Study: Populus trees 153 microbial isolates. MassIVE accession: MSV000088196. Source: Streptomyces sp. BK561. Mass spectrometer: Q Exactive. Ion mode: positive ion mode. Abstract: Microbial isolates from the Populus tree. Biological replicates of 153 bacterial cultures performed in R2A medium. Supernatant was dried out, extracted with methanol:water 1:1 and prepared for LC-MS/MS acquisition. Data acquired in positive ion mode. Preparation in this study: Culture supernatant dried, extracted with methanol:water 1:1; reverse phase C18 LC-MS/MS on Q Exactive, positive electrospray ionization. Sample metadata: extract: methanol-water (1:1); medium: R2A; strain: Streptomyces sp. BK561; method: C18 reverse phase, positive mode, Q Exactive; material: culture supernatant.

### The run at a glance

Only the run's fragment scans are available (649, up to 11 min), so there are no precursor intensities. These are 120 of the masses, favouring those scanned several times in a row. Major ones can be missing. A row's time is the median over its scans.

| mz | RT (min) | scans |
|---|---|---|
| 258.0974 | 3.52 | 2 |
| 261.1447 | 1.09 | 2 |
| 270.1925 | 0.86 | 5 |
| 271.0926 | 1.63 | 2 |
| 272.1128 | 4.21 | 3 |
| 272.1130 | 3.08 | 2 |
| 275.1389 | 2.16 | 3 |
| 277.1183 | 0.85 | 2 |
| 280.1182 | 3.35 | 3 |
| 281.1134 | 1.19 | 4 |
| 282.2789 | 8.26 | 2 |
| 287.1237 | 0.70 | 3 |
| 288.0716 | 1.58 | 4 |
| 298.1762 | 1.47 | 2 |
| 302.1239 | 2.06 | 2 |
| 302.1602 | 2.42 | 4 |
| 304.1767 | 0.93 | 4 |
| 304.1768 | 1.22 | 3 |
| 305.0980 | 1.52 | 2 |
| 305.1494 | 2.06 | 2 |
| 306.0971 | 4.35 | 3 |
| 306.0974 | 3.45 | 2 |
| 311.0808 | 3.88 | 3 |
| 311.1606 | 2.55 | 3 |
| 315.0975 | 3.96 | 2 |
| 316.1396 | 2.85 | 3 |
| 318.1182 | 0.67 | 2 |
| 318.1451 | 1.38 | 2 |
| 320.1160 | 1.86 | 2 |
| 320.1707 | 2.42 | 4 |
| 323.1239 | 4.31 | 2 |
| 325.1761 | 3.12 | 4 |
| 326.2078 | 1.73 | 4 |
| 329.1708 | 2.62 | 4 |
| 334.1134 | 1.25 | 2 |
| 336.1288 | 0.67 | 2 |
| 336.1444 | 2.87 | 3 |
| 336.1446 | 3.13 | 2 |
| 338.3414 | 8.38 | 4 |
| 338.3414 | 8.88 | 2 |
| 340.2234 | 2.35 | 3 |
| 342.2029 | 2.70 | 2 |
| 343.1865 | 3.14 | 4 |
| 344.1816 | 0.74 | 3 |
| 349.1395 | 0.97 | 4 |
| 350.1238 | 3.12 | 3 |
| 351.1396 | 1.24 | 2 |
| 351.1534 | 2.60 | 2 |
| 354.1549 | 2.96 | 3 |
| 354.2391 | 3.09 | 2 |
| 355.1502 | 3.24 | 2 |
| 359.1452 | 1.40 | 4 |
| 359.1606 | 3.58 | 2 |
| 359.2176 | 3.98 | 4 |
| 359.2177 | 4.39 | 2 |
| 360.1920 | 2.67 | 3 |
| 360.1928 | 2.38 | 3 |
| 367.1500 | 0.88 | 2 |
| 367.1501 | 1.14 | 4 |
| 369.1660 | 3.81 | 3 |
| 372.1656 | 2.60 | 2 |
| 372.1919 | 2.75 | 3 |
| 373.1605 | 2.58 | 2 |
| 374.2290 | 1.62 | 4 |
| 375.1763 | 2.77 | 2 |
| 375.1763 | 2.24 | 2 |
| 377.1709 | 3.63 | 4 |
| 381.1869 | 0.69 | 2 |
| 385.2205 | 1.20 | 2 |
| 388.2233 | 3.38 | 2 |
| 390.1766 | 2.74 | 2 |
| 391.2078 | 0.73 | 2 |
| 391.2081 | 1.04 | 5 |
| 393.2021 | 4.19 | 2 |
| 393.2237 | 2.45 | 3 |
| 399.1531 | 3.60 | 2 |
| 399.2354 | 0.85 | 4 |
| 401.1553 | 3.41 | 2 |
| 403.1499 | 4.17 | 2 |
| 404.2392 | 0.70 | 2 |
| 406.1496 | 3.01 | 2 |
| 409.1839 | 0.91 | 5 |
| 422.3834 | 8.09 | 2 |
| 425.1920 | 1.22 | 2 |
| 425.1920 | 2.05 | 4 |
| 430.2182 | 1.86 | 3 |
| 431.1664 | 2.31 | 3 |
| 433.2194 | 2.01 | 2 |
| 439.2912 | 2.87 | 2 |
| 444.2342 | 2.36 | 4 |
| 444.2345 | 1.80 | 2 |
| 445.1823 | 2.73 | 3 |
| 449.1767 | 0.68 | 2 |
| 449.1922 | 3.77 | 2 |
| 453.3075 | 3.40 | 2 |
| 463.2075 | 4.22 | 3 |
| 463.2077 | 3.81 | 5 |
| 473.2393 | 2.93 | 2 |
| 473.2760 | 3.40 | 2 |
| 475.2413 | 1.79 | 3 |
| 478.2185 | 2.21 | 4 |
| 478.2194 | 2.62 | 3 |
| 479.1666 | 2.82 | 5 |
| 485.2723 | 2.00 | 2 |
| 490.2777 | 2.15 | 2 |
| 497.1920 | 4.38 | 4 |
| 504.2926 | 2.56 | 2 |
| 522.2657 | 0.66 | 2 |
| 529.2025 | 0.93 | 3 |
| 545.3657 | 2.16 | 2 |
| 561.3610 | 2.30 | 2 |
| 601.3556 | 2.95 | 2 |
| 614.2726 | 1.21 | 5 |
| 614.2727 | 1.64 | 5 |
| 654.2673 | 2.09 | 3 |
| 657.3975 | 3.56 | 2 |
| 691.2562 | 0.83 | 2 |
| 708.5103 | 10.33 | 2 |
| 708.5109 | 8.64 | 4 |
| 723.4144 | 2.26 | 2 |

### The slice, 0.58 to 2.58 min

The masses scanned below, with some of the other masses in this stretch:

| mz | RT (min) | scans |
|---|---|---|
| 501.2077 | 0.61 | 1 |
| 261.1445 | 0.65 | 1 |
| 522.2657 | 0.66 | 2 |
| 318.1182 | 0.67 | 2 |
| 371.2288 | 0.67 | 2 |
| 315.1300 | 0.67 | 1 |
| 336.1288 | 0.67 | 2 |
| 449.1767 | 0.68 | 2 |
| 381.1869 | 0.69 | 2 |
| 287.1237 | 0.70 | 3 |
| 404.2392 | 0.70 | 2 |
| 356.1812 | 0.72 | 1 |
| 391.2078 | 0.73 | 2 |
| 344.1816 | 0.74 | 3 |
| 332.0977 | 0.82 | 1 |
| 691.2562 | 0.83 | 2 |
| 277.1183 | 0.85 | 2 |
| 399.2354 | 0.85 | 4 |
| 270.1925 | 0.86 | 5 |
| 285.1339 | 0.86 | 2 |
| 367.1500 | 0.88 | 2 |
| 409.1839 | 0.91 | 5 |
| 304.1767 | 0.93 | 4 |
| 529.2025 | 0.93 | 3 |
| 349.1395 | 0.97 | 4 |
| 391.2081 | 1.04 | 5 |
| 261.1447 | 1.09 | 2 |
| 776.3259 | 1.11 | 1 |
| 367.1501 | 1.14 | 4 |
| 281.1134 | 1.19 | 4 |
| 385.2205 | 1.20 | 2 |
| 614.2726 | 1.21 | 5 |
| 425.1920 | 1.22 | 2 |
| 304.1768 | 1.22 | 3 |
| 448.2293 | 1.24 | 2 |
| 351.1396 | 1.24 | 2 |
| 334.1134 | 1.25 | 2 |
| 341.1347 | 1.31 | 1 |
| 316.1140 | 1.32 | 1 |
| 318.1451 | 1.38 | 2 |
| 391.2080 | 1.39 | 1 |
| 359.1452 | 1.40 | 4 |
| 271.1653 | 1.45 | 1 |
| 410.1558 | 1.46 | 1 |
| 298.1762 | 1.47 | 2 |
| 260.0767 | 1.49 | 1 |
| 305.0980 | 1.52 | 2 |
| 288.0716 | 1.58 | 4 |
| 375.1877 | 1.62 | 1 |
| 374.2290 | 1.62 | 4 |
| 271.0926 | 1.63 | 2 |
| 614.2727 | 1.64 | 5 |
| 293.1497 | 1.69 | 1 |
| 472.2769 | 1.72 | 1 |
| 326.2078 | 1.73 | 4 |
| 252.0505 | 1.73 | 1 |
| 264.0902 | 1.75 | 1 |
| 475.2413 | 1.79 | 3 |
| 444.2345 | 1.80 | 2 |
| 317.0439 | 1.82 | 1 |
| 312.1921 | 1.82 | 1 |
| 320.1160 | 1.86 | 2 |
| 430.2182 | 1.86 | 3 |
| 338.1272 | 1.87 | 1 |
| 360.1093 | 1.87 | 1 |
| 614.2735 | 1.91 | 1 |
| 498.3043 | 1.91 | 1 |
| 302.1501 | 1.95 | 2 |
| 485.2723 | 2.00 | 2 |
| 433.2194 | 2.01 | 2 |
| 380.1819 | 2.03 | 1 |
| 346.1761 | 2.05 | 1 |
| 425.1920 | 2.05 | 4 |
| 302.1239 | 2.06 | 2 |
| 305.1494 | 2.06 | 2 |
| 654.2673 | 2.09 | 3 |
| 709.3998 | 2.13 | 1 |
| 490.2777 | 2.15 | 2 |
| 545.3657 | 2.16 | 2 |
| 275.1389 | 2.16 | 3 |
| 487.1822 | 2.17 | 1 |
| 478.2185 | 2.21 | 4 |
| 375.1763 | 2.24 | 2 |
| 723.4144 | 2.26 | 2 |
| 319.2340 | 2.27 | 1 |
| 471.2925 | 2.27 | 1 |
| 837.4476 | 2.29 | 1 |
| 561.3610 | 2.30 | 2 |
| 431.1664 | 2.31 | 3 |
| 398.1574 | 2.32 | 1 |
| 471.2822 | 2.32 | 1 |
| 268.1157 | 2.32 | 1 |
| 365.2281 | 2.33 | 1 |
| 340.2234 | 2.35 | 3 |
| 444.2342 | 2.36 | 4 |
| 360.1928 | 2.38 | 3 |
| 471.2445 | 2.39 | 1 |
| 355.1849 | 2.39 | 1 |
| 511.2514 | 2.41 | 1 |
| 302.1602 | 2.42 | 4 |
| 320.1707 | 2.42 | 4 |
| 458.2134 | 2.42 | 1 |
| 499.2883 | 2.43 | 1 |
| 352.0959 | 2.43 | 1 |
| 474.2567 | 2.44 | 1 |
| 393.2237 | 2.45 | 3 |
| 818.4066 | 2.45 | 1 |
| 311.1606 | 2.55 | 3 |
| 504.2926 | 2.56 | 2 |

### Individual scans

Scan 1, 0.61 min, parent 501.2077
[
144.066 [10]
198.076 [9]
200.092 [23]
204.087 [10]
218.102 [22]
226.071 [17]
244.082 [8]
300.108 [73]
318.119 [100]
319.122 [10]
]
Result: Ranked ion formulas (unconfirmed): C22H33N2O11+, score 0.55. Under C22H33N2O11+: assigned product ions: 318.119 C13H20NO8+, 300.108 C13H18NO7+, 244.082 C10H14NO6+, 226.071 C10H12NO5+, 218.102 C9H16NO5+, 204.087 C8H14NO5+, 200.092 C9H14NO4+, 198.076 C9H12NO4+, 144.066 C6H10NO3+.

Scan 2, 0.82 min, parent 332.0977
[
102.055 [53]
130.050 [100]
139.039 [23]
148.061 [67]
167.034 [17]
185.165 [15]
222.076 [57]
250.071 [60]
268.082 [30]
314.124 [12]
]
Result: The ion is C13H18NO9+. Class: Carboxylic acids and derivatives.
Peak assignments:
  m/z 268.082 C12H14NO6+
  m/z 250.071 C12H12NO5+
  m/z 222.076 C11H12NO4+
  m/z 167.034 C8H7O4+
  m/z 148.061 C5H10NO4+
  m/z 139.039 C7H7O3+
  m/z 130.050 C5H8NO3+
  m/z 102.055 C4H8NO2+

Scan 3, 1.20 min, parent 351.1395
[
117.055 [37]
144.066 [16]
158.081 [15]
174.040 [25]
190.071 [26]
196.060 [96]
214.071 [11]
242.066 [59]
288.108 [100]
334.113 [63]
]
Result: Likely formula C13H19NO9 ([M+NH4]+, ion C13H23N2O9+).
Peak assignments:
  m/z 334.113 C13H20NO9+
  m/z 288.108 C12H18NO7+
  m/z 242.066 C10H12NO6+
  m/z 214.071 C9H12NO5+
  m/z 190.071 C7H12NO5+
  m/z 174.040 C6H8NO5+
  m/z 158.081 C7H12NO3+
  m/z 144.066 C6H10NO3+
  m/z 117.055 C5H9O3+

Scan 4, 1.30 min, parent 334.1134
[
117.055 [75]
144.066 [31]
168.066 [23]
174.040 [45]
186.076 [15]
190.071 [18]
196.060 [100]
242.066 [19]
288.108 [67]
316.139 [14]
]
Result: Appears at about the same time as scan 3, and together they fit one molecule, C13H19NO9, as [M+NH4]+ there and [M+H]+ here. The ion is then C13H20NO9+.
Peak assignments:
  m/z 288.108 C12H18NO7+
  m/z 242.066 C10H12NO6+
  m/z 196.060 C9H10NO4+
  m/z 190.071 C7H12NO5+
  m/z 186.076 C8H12NO4+
  m/z 174.040 C6H8NO5+
  m/z 168.066 C8H10NO3+
  m/z 144.066 C6H10NO3+
  m/z 117.055 C5H9O3+

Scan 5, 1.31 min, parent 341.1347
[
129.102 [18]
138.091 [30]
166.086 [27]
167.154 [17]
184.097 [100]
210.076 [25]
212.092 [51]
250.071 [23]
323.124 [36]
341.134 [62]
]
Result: The ion is C15H21N2O7+.
Peak assignments:
  m/z 341.134 C15H21N2O7+ precursor
  m/z 323.124 C15H19N2O6+
  m/z 250.071 C12H12NO5+
  m/z 212.092 C10H14NO4+
  m/z 210.076 C10H12NO4+
  m/z 184.097 C9H14NO3+
  m/z 166.086 C9H12NO2+
  m/z 138.091 C8H12NO+
  m/z 129.102 C6H13N2O+

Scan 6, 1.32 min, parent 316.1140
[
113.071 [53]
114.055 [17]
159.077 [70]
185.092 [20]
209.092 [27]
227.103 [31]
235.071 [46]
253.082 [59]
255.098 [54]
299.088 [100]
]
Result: Likely formula C12H17N3O7 ([M+H]+, ion C12H18N3O7+). Class: Carboxylic acids and derivatives.
Peak assignments:
  m/z 299.088 C12H15N2O7+
  m/z 255.098 C11H15N2O5+
  m/z 253.082 C11H13N2O5+
  m/z 235.071 C11H11N2O4+
  m/z 227.103 C10H15N2O4+
  m/z 209.092 C10H13N2O3+
  m/z 185.092 C8H13N2O3+
  m/z 159.077 C6H11N2O3+
  m/z 114.055 C5H8NO2+
  m/z 113.071 C5H9N2O+

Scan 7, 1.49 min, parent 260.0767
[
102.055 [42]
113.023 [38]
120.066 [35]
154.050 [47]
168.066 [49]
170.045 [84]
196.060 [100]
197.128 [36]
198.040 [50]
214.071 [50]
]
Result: The ion is C10H14NO7+. Class: Carboxylic acids and derivatives.
Peak assignments:
  m/z 214.071 C9H12NO5+
  m/z 198.040 C8H8NO5+
  m/z 196.060 C9H10NO4+
  m/z 170.045 C7H8NO4+
  m/z 168.066 C8H10NO3+
  m/z 154.050 C7H8NO3+
  m/z 113.023 C5H5O3+
  m/z 102.055 C4H8NO2+

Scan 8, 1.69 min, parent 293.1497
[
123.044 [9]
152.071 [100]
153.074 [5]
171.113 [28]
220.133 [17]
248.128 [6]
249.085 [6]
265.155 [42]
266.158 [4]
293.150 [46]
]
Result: Likely formula C15H20N2O4 ([M+H]+, ion C15H21N2O4+).
Ranked candidates for C15H20N2O4 [M+H]+:
  21% CC(C)CC1NC(=O)C(Cc2ccc(O)c(O)c2)NC1=O (in silico)
  79% none of these
Peak assignments:
  m/z 293.150 C15H21N2O4+ precursor
  m/z 265.155 C14H21N2O3+
  m/z 248.128 C14H18NO3+
  m/z 220.133 C13H18NO2+
  m/z 171.113 C8H15N2O2+
  m/z 152.071 C8H10NO2+
  m/z 123.044 C7H7O2+

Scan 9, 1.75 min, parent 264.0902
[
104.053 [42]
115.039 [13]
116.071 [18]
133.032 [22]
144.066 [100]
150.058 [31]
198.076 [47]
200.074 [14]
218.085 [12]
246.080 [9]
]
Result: Likely formula C10H17NO5S ([M+H]+, ion C10H18NO5S+). Class: Carboxylic acids and derivatives.
Peak assignments:
  m/z 246.080 C10H16NO4S+
  m/z 218.085 C9H16NO3S+
  m/z 200.074 C9H14NO2S+
  m/z 198.076 C9H12NO4+
  m/z 150.058 C5H12NO2S+
  m/z 144.066 C6H10NO3+
  m/z 133.032 C5H9O2S+
  m/z 116.071 C5H10NO2+
  m/z 115.039 C5H7O3+
  m/z 104.053 C4H10NS+

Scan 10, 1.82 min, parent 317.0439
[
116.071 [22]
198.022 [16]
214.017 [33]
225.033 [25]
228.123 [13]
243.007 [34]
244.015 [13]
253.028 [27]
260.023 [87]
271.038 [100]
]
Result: Likely formula C11H12N2O7S ([M+H]+, ion C11H13N2O7S+). Class: Carboxylic acids and derivatives.
Peak assignments:
  m/z 271.038 C10H11N2O5S+
  m/z 260.023 C9H10NO6S+
  m/z 253.028 C10H9N2O4S+
  m/z 244.015 C8H8N2O5S+•
  m/z 243.007 C8H7N2O5S+
  m/z 225.033 C9H9N2O3S+
  m/z 214.017 C8H8NO4S+
  m/z 198.022 C8H8NO3S+
  m/z 116.071 C5H10NO2+

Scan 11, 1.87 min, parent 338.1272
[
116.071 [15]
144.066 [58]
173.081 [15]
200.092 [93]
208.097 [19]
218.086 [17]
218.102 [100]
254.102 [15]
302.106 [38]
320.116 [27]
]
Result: Likely formula C13H23NO7S ([M+H]+, ion C13H24NO7S+).
Peak assignments:
  m/z 320.116 C13H22NO6S+
  m/z 302.106 C13H20NO5S+
  m/z 254.102 C12H16NO5+
  m/z 218.102 C9H16NO5+
  m/z 208.097 C11H14NO3+
  m/z 200.092 C9H14NO4+
  m/z 173.081 C8H13O4+
  m/z 144.066 C6H10NO3+
  m/z 116.071 C5H10NO2+

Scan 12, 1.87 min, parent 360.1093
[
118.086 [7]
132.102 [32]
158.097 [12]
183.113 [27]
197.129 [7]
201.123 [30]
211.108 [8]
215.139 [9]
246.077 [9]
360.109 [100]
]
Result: Comes out with scan 11, and together they fit one molecule, C13H23NO7S, as [M+H]+ there and [M+Na]+ here. The ion is then C13H23NNaO7S+.

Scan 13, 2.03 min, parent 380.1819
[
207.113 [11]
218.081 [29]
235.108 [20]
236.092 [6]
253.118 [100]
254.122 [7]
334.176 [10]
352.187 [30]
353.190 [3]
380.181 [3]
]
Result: Likely formula C18H25N3O6 ([M+H]+, ion C18H26N3O6+).
Peak assignments:
  m/z 380.181 C18H26N3O6+ precursor
  m/z 352.187 C17H26N3O5+
  m/z 334.176 C17H24N3O4+
  m/z 253.118 C12H17N2O4+
  m/z 236.092 C12H14NO4+
  m/z 235.108 C12H15N2O3+
  m/z 218.081 C12H12NO3+
  m/z 207.113 C11H15N2O2+

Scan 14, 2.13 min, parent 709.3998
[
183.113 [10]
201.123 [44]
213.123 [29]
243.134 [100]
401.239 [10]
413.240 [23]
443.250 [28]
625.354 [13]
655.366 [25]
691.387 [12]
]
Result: C37H51F2N8O4+ fits the precursor's mass; [M+H]+ of C37H50F2N8O4. Structure not assigned.
Peak assignments:
  m/z 691.387 C37H49F2N8O3+
  m/z 243.134 C11H19N2O4+
  m/z 213.123 C10H17N2O3+
  m/z 201.123 C9H17N2O3+
  m/z 183.113 C9H15N2O2+

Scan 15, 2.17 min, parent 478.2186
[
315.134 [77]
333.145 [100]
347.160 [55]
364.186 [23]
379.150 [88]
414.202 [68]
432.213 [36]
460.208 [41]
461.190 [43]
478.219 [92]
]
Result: Likely formula C23H31N3O8 ([M+H]+, ion C23H32N3O8+).
Peak assignments:
  m/z 478.219 C23H32N3O8+ precursor
  m/z 461.190 C23H29N2O8+
  m/z 460.208 C23H30N3O7+
  m/z 432.213 C22H30N3O6+
  m/z 414.202 C22H28N3O5+
  m/z 379.150 C18H23N2O7+
  m/z 364.186 C18H26N3O5+
  m/z 347.160 C18H23N2O5+
  m/z 333.145 C17H21N2O5+
  m/z 315.134 C17H19N2O4+

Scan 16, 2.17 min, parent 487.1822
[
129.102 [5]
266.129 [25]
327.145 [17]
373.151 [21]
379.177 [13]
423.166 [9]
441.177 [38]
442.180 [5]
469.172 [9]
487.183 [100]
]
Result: Likely formula C23H26N4O8 ([M+H]+, ion C23H27N4O8+). Class: Carboxylic acids and derivatives.
Peak assignments:
  m/z 487.183 C23H27N4O8+ precursor
  m/z 469.172 C23H25N4O7+
  m/z 441.177 C22H25N4O6+
  m/z 423.166 C22H23N4O5+
  m/z 373.151 C18H21N4O5+
  m/z 266.129 C16H16N3O+
  m/z 129.102 C6H13N2O+

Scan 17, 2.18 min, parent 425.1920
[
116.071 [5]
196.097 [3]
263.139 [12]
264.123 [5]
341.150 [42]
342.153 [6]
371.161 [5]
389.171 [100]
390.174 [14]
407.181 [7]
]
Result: Likely formula C20H28N2O8 ([M+H]+, ion C20H29N2O8+). Class: Carboxylic acids and derivatives.
Ranked candidates for C20H28N2O8 [M+H]+:
  7% O=C(O)C(Cc1ccccc1)NC(=O)C1CCCN1CC(=O)C(O)C(O)C(O)CO (in silico)
  6% O=C(O)C(Cc1ccccc1)NC(=O)C1CCCN1CC1(O)OC(CO)C(O)C1O (in silico)
  87% none of these
Peak assignments:
  m/z 407.181 C20H27N2O7+
  m/z 389.171 C20H25N2O6+
  m/z 371.161 C20H23N2O5+
  m/z 341.150 C19H21N2O4+
  m/z 264.123 C14H18NO4+
  m/z 263.139 C14H19N2O3+
  m/z 116.071 C5H10NO2+

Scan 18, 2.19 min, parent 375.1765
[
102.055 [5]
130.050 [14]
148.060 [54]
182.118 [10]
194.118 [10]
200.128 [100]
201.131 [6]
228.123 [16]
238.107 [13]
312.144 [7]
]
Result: Likely formula C16H26N2O8 ([M+H]+, ion C16H27N2O8+).
Ranked candidates for C16H26N2O8 [M+H]+:
  7% CC(C)CC(NC(=O)CCCC(=O)O)C(=O)NC(CCC(=O)O)C(=O)O (in silico)
  3% CCC(C)C(NC(=O)CCCC(=O)O)C(=O)NC(CCC(=O)O)C(=O)O (in silico)
  90% none of these
Peak assignments:
  m/z 312.144 C15H22NO6+
  m/z 238.107 C12H16NO4+
  m/z 228.123 C11H18NO4+
  m/z 200.128 C10H18NO3+
  m/z 194.118 C11H16NO2+
  m/z 182.118 C10H16NO2+
  m/z 148.060 C5H10NO4+
  m/z 130.050 C5H8NO3+
  m/z 102.055 C4H8NO2+

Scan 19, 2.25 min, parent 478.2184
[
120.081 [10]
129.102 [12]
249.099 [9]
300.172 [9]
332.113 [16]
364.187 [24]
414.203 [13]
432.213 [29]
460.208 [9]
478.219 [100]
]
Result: Likely formula C23H31N3O8 ([M+H]+, ion C23H32N3O8+).
Peak assignments:
  m/z 478.219 C23H32N3O8+ precursor
  m/z 460.208 C23H30N3O7+
  m/z 432.213 C22H30N3O6+
  m/z 414.203 C22H28N3O5+
  m/z 364.187 C18H26N3O5+
  m/z 332.113 C17H18NO6+
  m/z 300.172 C17H22N3O2+
  m/z 129.102 C6H13N2O+

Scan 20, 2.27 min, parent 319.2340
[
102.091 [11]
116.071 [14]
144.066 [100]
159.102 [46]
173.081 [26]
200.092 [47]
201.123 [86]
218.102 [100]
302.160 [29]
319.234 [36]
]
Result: Likely formula C14H30N4O4 ([M+H]+, ion C14H31N4O4+). A better scan would help confirm this.
Ranked candidates for C14H30N4O4 [M+H]+:
  14% NCCCCCN(O)C(=O)CCC(=O)NCCCCCNO (in silico)
  3% NCCCCCN(O)C(=O)CCC(=O)N(O)CCCCCN (in silico)
  83% none of these
Peak assignments:
  m/z 319.234 C14H31N4O4+ precursor
  m/z 201.123 C9H17N2O3+
  m/z 173.081 C8H13O4+
  m/z 159.102 C8H15O3+
  m/z 144.066 C6H10NO3+
  m/z 116.071 C5H10NO2+
  m/z 102.091 C5H12NO+

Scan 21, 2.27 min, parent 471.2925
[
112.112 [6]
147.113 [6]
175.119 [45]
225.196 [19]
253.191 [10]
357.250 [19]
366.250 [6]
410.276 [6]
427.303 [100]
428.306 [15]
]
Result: Ranked ion formulas (unconfirmed): C21H39N6O6+, score 0.26. Mass differences fit CO2 to 427.303. By mass alone: 147.113 C6H15N2O2+, 112.112 C7H14N+.

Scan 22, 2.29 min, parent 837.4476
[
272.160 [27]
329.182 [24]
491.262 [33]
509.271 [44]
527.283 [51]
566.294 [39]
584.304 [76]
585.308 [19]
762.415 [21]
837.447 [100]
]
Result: Mass differences fit C2H5NO2 to 762.415.

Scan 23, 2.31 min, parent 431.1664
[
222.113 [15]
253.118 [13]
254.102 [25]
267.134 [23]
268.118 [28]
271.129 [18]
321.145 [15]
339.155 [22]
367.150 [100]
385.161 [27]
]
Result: Likely formula C18H26N2O10 ([M+H]+, ion C18H27N2O10+). Class: Carboxylic acids and derivatives. A better scan would help confirm this.
Peak assignments:
  m/z 385.161 C17H25N2O8+
  m/z 367.150 C17H23N2O7+
  m/z 339.155 C16H23N2O6+
  m/z 321.145 C16H21N2O5+
  m/z 271.129 C12H19N2O5+
  m/z 268.118 C13H18NO5+
  m/z 267.134 C13H19N2O4+
  m/z 254.102 C12H16NO5+
  m/z 253.118 C12H17N2O4+
  m/z 222.113 C12H16NO3+

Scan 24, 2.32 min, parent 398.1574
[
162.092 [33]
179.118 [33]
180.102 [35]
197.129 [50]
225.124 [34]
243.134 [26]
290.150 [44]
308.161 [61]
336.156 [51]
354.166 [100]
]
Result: Unassigned.

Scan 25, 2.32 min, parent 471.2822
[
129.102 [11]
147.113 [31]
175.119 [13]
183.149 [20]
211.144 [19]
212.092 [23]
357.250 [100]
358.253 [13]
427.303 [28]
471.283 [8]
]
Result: Likely formula C22H38N4O7 ([M+H]+, ion C22H39N4O7+).
Peak assignments:
  m/z 471.283 C22H39N4O7+ precursor
  m/z 357.250 C17H33N4O4+
  m/z 212.092 C10H14NO4+
  m/z 211.144 C11H19N2O2+
  m/z 183.149 C10H19N2O+
  m/z 175.119 C6H15N4O2+
  m/z 147.113 C6H15N2O2+
  m/z 129.102 C6H13N2O+

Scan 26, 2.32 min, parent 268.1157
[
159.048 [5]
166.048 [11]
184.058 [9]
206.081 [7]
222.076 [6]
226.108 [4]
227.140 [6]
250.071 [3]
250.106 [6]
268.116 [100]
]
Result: Ion formula probably C11H19NNaO5+.

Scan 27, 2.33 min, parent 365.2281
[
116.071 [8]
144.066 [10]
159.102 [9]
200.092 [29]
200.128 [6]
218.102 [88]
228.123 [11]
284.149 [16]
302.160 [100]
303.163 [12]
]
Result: Ranked ion formulas (unconfirmed): C16H33N2O7+, score 0.41. By mass alone: 159.102 C8H15O3+, 144.066 C6H10NO3+, 116.071 C5H10NO2+.

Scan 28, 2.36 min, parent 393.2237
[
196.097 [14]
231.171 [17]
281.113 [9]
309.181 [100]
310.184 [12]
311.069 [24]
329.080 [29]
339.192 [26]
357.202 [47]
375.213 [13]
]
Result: Ion formula probably C17H33N2O8+.
Peak assignments:
  m/z 375.213 C17H31N2O7+
  m/z 357.202 C17H29N2O6+
  m/z 339.192 C17H27N2O5+
  m/z 309.181 C16H25N2O4+
  m/z 231.171 C11H23N2O3+
  m/z 196.097 C10H14NO3+

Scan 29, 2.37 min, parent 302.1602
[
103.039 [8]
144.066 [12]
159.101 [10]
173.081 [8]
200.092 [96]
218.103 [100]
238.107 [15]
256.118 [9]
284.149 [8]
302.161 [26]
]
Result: Ion formula probably C14H24NO6+. A better scan would help confirm this.
Peak assignments:
  m/z 302.161 C14H24NO6+ precursor
  m/z 284.149 C14H22NO5+
  m/z 256.118 C12H18NO5+
  m/z 238.107 C12H16NO4+
  m/z 218.103 C9H16NO5+
  m/z 200.092 C9H14NO4+
  m/z 173.081 C8H13O4+
  m/z 159.101 C8H15O3+
  m/z 144.066 C6H10NO3+
  m/z 103.039 C4H7O3+

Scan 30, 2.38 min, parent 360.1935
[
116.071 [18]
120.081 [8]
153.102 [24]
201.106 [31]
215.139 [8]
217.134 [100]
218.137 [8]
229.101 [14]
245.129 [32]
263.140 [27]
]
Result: Likely formula C16H29N3O4S ([M+H]+, ion C16H30N3O4S+). A better scan would help confirm this.
Peak assignments:
  m/z 263.140 C14H19N2O3+
  m/z 245.129 C14H17N2O2+
  m/z 229.101 C10H17N2O2S+
  m/z 217.134 C13H17N2O+
  m/z 215.139 C10H19N2O3+
  m/z 201.106 C9H17N2OS+
  m/z 153.102 C8H13N2O+
  m/z 116.071 C5H10NO2+

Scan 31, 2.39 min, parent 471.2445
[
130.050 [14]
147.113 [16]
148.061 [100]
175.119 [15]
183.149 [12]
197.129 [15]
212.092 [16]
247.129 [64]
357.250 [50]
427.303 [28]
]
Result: Likely formula C21H34N4O8 ([M+H]+, ion C21H35N4O8+).
Peak assignments:
  m/z 357.250 C17H33N4O4+
  m/z 247.129 C10H19N2O5+
  m/z 212.092 C10H14NO4+
  m/z 197.129 C10H17N2O2+
  m/z 183.149 C10H19N2O+
  m/z 175.119 C6H15N4O2+
  m/z 148.061 C5H10NO4+
  m/z 147.113 C6H15N2O2+
  m/z 130.050 C5H8NO3+

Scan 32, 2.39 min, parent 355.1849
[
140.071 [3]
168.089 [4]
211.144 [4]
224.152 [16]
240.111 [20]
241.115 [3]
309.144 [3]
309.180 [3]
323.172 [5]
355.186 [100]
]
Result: Ion formula probably C17H27N2O6+. A better scan would help confirm this.
Peak assignments:
  m/z 355.186 C17H27N2O6+ precursor
  m/z 309.180 C16H25N2O4+
  m/z 309.144 C15H21N2O5+
  m/z 240.111 C11H16N2O4+•
  m/z 224.152 C12H20N2O2+•
  m/z 211.144 C11H19N2O2+
  m/z 168.089 C8H12N2O2+•
  m/z 140.071 C7H10NO2+

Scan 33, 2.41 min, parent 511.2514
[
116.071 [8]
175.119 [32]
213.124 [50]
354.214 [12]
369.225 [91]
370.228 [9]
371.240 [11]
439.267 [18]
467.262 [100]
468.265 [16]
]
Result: Mass differences fit CO2 to 467.262. By mass alone: 116.071 C5H10NO2+.

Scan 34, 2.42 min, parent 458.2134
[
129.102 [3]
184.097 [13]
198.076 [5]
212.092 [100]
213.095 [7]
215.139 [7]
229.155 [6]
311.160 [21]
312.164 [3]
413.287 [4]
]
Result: Likely formula C20H31N3O9 ([M+H]+, ion C20H32N3O9+).
Peak assignments:
  m/z 311.160 C15H23N2O5+
  m/z 229.155 C11H21N2O3+
  m/z 215.139 C10H19N2O3+
  m/z 212.092 C10H14NO4+
  m/z 198.076 C9H12NO4+
  m/z 184.097 C9H14NO3+

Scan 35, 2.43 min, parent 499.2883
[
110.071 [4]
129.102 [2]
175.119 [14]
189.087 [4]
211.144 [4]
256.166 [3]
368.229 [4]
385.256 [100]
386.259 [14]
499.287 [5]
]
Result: Ion formula probably C22H39N6O7+.
Peak assignments:
  m/z 499.287 C22H39N6O7+ precursor
  m/z 385.256 C17H33N6O4+
  m/z 368.229 C17H30N5O4+
  m/z 189.087 C7H13N2O4+
  m/z 175.119 C6H15N4O2+

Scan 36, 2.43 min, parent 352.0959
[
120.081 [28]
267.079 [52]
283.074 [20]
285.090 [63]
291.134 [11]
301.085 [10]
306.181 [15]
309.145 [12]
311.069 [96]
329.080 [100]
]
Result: Not annotated.

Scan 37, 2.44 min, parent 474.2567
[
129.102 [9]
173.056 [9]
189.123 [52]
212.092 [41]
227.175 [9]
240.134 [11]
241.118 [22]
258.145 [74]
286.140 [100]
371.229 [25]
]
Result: Likely formula C20H35N5O8 ([M+H]+, ion C20H36N5O8+).
Peak assignments:
  m/z 371.229 C17H31N4O5+
  m/z 286.140 C12H20N3O5+
  m/z 258.145 C11H20N3O4+
  m/z 241.118 C11H17N2O4+
  m/z 240.134 C11H18N3O3+
  m/z 227.175 C12H23N2O2+
  m/z 212.092 C10H14NO4+
  m/z 189.123 C8H17N2O3+
  m/z 173.056 C6H9N2O4+
  m/z 129.102 C6H13N2O+

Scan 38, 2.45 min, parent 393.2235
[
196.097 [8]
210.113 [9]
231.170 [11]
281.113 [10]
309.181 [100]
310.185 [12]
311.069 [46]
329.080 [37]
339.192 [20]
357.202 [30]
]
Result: Ion formula probably C17H33N2O8+.
Peak assignments:
  m/z 357.202 C17H29N2O6+
  m/z 339.192 C17H27N2O5+
  m/z 309.181 C16H25N2O4+
  m/z 231.170 C11H23N2O3+
  m/z 210.113 C11H16NO3+
  m/z 196.097 C10H14NO3+

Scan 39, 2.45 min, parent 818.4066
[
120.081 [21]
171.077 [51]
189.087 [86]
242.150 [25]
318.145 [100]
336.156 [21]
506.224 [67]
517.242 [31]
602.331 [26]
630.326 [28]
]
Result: By mass alone: 171.077 C7H11N2O3+.

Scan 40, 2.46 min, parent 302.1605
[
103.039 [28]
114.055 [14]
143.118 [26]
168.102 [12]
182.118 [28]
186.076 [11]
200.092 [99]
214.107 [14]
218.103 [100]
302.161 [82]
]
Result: The ion is C14H24NO6+. A better scan would help confirm this.
Peak assignments:
  m/z 302.161 C14H24NO6+ precursor
  m/z 218.103 C9H16NO5+
  m/z 214.107 C10H16NO4+
  m/z 200.092 C9H14NO4+
  m/z 186.076 C8H12NO4+
  m/z 182.118 C10H16NO2+
  m/z 168.102 C9H14NO2+
  m/z 114.055 C5H8NO2+
  m/z 103.039 C4H7O3+

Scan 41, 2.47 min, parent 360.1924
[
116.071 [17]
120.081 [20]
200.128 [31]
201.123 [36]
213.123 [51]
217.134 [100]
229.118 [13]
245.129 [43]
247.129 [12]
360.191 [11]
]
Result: Likely calcium adduct ion: CaC15H32N2O5+.

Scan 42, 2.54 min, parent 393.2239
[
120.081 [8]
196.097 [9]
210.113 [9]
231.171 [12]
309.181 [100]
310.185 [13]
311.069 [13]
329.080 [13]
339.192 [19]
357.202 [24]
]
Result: Ion formula probably C17H33N2O8+.
Peak assignments:
  m/z 357.202 C17H29N2O6+
  m/z 339.192 C17H27N2O5+
  m/z 309.181 C16H25N2O4+
  m/z 231.171 C11H23N2O3+
  m/z 210.113 C11H16NO3+
  m/z 196.097 C10H14NO3+

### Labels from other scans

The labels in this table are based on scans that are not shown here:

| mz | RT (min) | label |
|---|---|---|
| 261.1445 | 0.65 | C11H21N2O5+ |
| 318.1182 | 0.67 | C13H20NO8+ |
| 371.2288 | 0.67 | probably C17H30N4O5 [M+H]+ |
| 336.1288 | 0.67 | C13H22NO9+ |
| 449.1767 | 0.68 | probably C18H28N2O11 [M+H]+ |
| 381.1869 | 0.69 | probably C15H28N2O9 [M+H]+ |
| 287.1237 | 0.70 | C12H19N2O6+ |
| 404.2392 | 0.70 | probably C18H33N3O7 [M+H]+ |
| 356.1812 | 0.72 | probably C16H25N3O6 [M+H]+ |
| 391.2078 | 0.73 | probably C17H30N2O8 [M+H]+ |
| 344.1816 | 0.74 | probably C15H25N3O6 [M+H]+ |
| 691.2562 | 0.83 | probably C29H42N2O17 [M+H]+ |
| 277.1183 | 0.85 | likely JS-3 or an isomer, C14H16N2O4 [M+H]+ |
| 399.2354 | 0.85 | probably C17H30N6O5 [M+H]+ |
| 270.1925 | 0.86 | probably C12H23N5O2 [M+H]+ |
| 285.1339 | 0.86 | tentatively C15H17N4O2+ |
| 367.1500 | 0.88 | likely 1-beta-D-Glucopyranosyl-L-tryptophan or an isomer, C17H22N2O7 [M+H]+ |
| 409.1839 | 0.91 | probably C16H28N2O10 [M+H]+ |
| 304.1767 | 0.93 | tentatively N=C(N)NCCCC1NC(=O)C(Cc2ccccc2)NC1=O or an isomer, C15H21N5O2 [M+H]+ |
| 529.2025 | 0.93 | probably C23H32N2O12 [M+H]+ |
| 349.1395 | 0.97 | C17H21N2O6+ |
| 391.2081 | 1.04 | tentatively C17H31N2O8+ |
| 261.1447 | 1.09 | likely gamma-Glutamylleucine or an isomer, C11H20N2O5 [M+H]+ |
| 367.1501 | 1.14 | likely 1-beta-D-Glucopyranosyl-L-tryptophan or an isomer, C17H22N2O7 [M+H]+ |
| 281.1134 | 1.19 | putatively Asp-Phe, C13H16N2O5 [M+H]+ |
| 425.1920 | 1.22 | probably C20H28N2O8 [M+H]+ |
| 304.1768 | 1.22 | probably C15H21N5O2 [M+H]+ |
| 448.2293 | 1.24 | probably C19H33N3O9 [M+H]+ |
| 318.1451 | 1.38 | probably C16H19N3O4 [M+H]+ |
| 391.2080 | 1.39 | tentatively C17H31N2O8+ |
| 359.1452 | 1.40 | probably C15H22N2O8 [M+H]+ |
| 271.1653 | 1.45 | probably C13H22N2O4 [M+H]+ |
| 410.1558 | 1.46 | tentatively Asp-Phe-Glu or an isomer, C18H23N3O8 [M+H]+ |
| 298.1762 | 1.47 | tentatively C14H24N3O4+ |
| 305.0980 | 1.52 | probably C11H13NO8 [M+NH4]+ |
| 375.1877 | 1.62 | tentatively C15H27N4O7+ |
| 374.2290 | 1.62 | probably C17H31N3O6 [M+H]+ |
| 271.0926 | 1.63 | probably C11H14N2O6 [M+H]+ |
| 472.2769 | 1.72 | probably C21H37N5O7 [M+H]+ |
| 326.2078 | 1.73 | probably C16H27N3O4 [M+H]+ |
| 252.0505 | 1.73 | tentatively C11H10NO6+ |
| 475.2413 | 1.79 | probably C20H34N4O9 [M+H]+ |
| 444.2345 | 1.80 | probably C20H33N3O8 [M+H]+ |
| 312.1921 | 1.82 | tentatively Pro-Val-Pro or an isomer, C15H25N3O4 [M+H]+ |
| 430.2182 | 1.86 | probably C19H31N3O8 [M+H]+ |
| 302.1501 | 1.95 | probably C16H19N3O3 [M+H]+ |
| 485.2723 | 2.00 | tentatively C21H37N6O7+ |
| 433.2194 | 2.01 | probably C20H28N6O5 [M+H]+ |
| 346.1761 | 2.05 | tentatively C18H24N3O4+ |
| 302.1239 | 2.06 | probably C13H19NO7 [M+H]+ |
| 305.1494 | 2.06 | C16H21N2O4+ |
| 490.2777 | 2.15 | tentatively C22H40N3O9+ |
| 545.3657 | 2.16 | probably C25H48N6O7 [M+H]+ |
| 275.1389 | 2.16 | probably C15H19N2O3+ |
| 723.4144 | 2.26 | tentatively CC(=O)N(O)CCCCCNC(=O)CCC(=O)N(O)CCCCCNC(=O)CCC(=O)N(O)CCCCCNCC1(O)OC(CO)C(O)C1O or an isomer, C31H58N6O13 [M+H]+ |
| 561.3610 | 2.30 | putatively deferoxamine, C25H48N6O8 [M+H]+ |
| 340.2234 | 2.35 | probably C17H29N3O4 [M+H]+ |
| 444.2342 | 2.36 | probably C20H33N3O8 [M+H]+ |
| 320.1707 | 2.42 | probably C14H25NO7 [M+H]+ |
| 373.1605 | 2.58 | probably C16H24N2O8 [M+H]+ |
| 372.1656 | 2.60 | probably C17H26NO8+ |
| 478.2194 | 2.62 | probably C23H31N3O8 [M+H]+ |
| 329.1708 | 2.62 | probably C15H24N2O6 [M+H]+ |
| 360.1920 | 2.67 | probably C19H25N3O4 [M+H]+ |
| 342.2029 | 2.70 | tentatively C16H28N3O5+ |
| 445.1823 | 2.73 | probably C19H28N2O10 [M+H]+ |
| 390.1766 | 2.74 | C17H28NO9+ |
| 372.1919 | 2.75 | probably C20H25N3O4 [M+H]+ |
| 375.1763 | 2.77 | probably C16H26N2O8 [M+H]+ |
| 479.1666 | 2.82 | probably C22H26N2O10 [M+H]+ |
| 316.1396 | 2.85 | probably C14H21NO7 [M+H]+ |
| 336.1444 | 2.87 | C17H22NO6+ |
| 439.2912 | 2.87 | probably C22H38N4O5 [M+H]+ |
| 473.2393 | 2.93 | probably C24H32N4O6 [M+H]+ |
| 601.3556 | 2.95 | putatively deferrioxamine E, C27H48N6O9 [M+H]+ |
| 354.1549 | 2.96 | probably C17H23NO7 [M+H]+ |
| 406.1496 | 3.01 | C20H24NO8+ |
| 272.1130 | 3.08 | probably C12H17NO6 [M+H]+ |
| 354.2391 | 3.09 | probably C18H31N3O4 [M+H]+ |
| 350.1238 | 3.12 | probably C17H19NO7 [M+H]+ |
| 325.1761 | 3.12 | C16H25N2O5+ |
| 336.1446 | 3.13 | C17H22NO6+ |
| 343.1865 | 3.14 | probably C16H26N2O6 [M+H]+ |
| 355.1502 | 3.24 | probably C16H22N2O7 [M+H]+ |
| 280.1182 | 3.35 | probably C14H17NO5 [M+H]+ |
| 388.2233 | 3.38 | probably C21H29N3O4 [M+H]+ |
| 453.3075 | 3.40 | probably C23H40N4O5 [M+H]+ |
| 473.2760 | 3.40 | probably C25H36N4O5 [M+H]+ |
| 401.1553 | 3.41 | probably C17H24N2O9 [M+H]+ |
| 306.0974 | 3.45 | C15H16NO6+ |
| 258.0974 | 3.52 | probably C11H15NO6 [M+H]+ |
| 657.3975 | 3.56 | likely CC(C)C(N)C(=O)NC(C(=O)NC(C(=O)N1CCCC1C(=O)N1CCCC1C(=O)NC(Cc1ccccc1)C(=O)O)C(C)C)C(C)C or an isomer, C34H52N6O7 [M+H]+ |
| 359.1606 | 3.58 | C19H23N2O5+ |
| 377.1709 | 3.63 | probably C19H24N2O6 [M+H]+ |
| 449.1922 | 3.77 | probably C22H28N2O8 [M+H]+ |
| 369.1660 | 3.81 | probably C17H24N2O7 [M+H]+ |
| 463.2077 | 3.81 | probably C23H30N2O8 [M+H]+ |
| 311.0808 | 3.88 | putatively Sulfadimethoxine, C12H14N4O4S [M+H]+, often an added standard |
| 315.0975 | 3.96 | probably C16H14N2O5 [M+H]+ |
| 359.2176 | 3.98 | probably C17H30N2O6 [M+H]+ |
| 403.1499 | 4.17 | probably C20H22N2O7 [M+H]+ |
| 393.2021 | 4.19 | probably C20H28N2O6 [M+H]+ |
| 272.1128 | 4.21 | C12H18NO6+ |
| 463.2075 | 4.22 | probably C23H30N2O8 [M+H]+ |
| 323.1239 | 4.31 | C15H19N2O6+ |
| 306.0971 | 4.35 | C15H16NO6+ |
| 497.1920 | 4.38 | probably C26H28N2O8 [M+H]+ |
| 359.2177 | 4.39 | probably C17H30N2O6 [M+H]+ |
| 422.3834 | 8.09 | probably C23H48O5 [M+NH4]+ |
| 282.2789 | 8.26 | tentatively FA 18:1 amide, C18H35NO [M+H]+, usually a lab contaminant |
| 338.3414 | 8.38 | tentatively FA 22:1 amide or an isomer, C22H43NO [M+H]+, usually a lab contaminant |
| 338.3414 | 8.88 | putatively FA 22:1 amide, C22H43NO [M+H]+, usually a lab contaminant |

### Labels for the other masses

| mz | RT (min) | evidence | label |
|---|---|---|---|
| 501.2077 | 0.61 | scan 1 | unknown |
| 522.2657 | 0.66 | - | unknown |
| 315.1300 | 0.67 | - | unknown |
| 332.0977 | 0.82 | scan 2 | C13H18NO9+ |
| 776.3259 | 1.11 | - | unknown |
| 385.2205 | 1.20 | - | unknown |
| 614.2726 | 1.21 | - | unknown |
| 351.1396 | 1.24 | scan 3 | probably C13H19NO9 [M+NH4]+ |
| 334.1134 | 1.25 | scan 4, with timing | probably [M+H]+ of the molecule that gives 351.1396 (C13H19NO9) |
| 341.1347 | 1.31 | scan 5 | C15H21N2O7+ |
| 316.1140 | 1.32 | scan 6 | probably C12H17N3O7 [M+H]+ |
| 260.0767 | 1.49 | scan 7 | C10H14NO7+ |
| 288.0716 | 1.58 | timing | probably [M+H]+ of the molecule that gives 305.0980 (C11H13NO8) |
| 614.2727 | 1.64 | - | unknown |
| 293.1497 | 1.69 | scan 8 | probably C15H20N2O4 [M+H]+ |
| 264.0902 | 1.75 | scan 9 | probably C10H17NO5S [M+H]+ |
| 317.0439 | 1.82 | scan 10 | probably C11H12N2O7S [M+H]+ |
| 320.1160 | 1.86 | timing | probably [M+H-H2O]+ of the molecule that gives 338.1272 (C13H23NO7S) |
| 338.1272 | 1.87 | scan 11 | probably C13H23NO7S [M+H]+ |
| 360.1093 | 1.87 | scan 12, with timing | probably [M+Na]+ of the molecule that gives 338.1272 (C13H23NO7S) |
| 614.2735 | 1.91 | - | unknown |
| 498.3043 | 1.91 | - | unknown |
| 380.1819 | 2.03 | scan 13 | probably C18H25N3O6 [M+H]+ |
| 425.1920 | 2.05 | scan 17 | probably C20H28N2O8 [M+H]+ |
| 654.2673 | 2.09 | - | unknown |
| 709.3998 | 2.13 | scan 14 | probably C37H50F2N8O4 [M+H]+ |
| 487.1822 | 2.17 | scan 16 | probably C23H26N4O8 [M+H]+ |
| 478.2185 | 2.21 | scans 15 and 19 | probably C23H31N3O8 [M+H]+ |
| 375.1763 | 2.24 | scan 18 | probably C16H26N2O8 [M+H]+ |
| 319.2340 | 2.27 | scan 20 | probably C14H30N4O4 [M+H]+ |
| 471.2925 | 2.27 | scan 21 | unknown |
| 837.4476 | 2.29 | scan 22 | unknown |
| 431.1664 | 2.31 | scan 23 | probably C18H26N2O10 [M+H]+ |
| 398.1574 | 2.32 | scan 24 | unknown |
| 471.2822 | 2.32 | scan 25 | probably C22H38N4O7 [M+H]+ |
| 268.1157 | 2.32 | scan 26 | tentatively C11H19NNaO5+ |
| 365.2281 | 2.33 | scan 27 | unknown |
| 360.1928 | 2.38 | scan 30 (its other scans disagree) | probably C16H29N3O4S [M+H]+ |
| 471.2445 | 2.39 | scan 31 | probably C21H34N4O8 [M+H]+ |
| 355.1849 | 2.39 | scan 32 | tentatively C17H27N2O6+ |
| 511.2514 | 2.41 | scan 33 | unknown |
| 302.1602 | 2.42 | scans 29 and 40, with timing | probably [M+H-H2O]+ of the molecule that gives 320.1707 (C14H25NO7) |
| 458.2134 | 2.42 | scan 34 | probably C20H31N3O9 [M+H]+ |
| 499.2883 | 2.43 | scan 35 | tentatively C22H39N6O7+ |
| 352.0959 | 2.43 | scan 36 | unknown |
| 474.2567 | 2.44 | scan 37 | probably C20H35N5O8 [M+H]+ |
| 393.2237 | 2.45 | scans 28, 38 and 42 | tentatively C17H33N2O8+ |
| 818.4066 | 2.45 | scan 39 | unknown |
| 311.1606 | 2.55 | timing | probably [M+H-H2O]+ of the molecule that gives 329.1708 (C15H24N2O6) |
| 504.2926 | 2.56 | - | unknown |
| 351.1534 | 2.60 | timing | probably [M+Na]+ of the molecule that gives 329.1708 (C15H24N2O6) |
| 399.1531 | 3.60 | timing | probably [M+Na]+ of the molecule that gives 377.1709 (C19H24N2O6) |
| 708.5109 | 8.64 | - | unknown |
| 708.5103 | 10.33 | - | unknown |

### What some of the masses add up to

- At 1.24 min, 2 masses probably come from one molecule, C13H19NO9: 351.1396 [M+NH4]+ and 334.1134 [M+H]+.
- At 1.52 min, 2 masses probably come from one molecule, C11H13NO8: 305.0980 [M+NH4]+ and 288.0716 [M+H]+.
- At 1.87 min, 3 masses probably come from one molecule, C13H23NO7S: 338.1272 [M+H]+, 360.1093 [M+Na]+ and 320.1160 [M+H-H2O]+.
- At 2.42 min, 2 masses probably come from one molecule, C14H25NO7: 320.1707 [M+H]+ and 302.1602 [M+H-H2O]+.
- At 2.62 min, 3 masses probably come from one molecule, C15H24N2O6: 329.1708 [M+H]+, 351.1534 [M+Na]+ and 311.1606 [M+H-H2O]+.
- At 3.63 min, 2 masses probably come from one molecule, C19H24N2O6: 377.1709 [M+H]+ and 399.1531 [M+Na]+.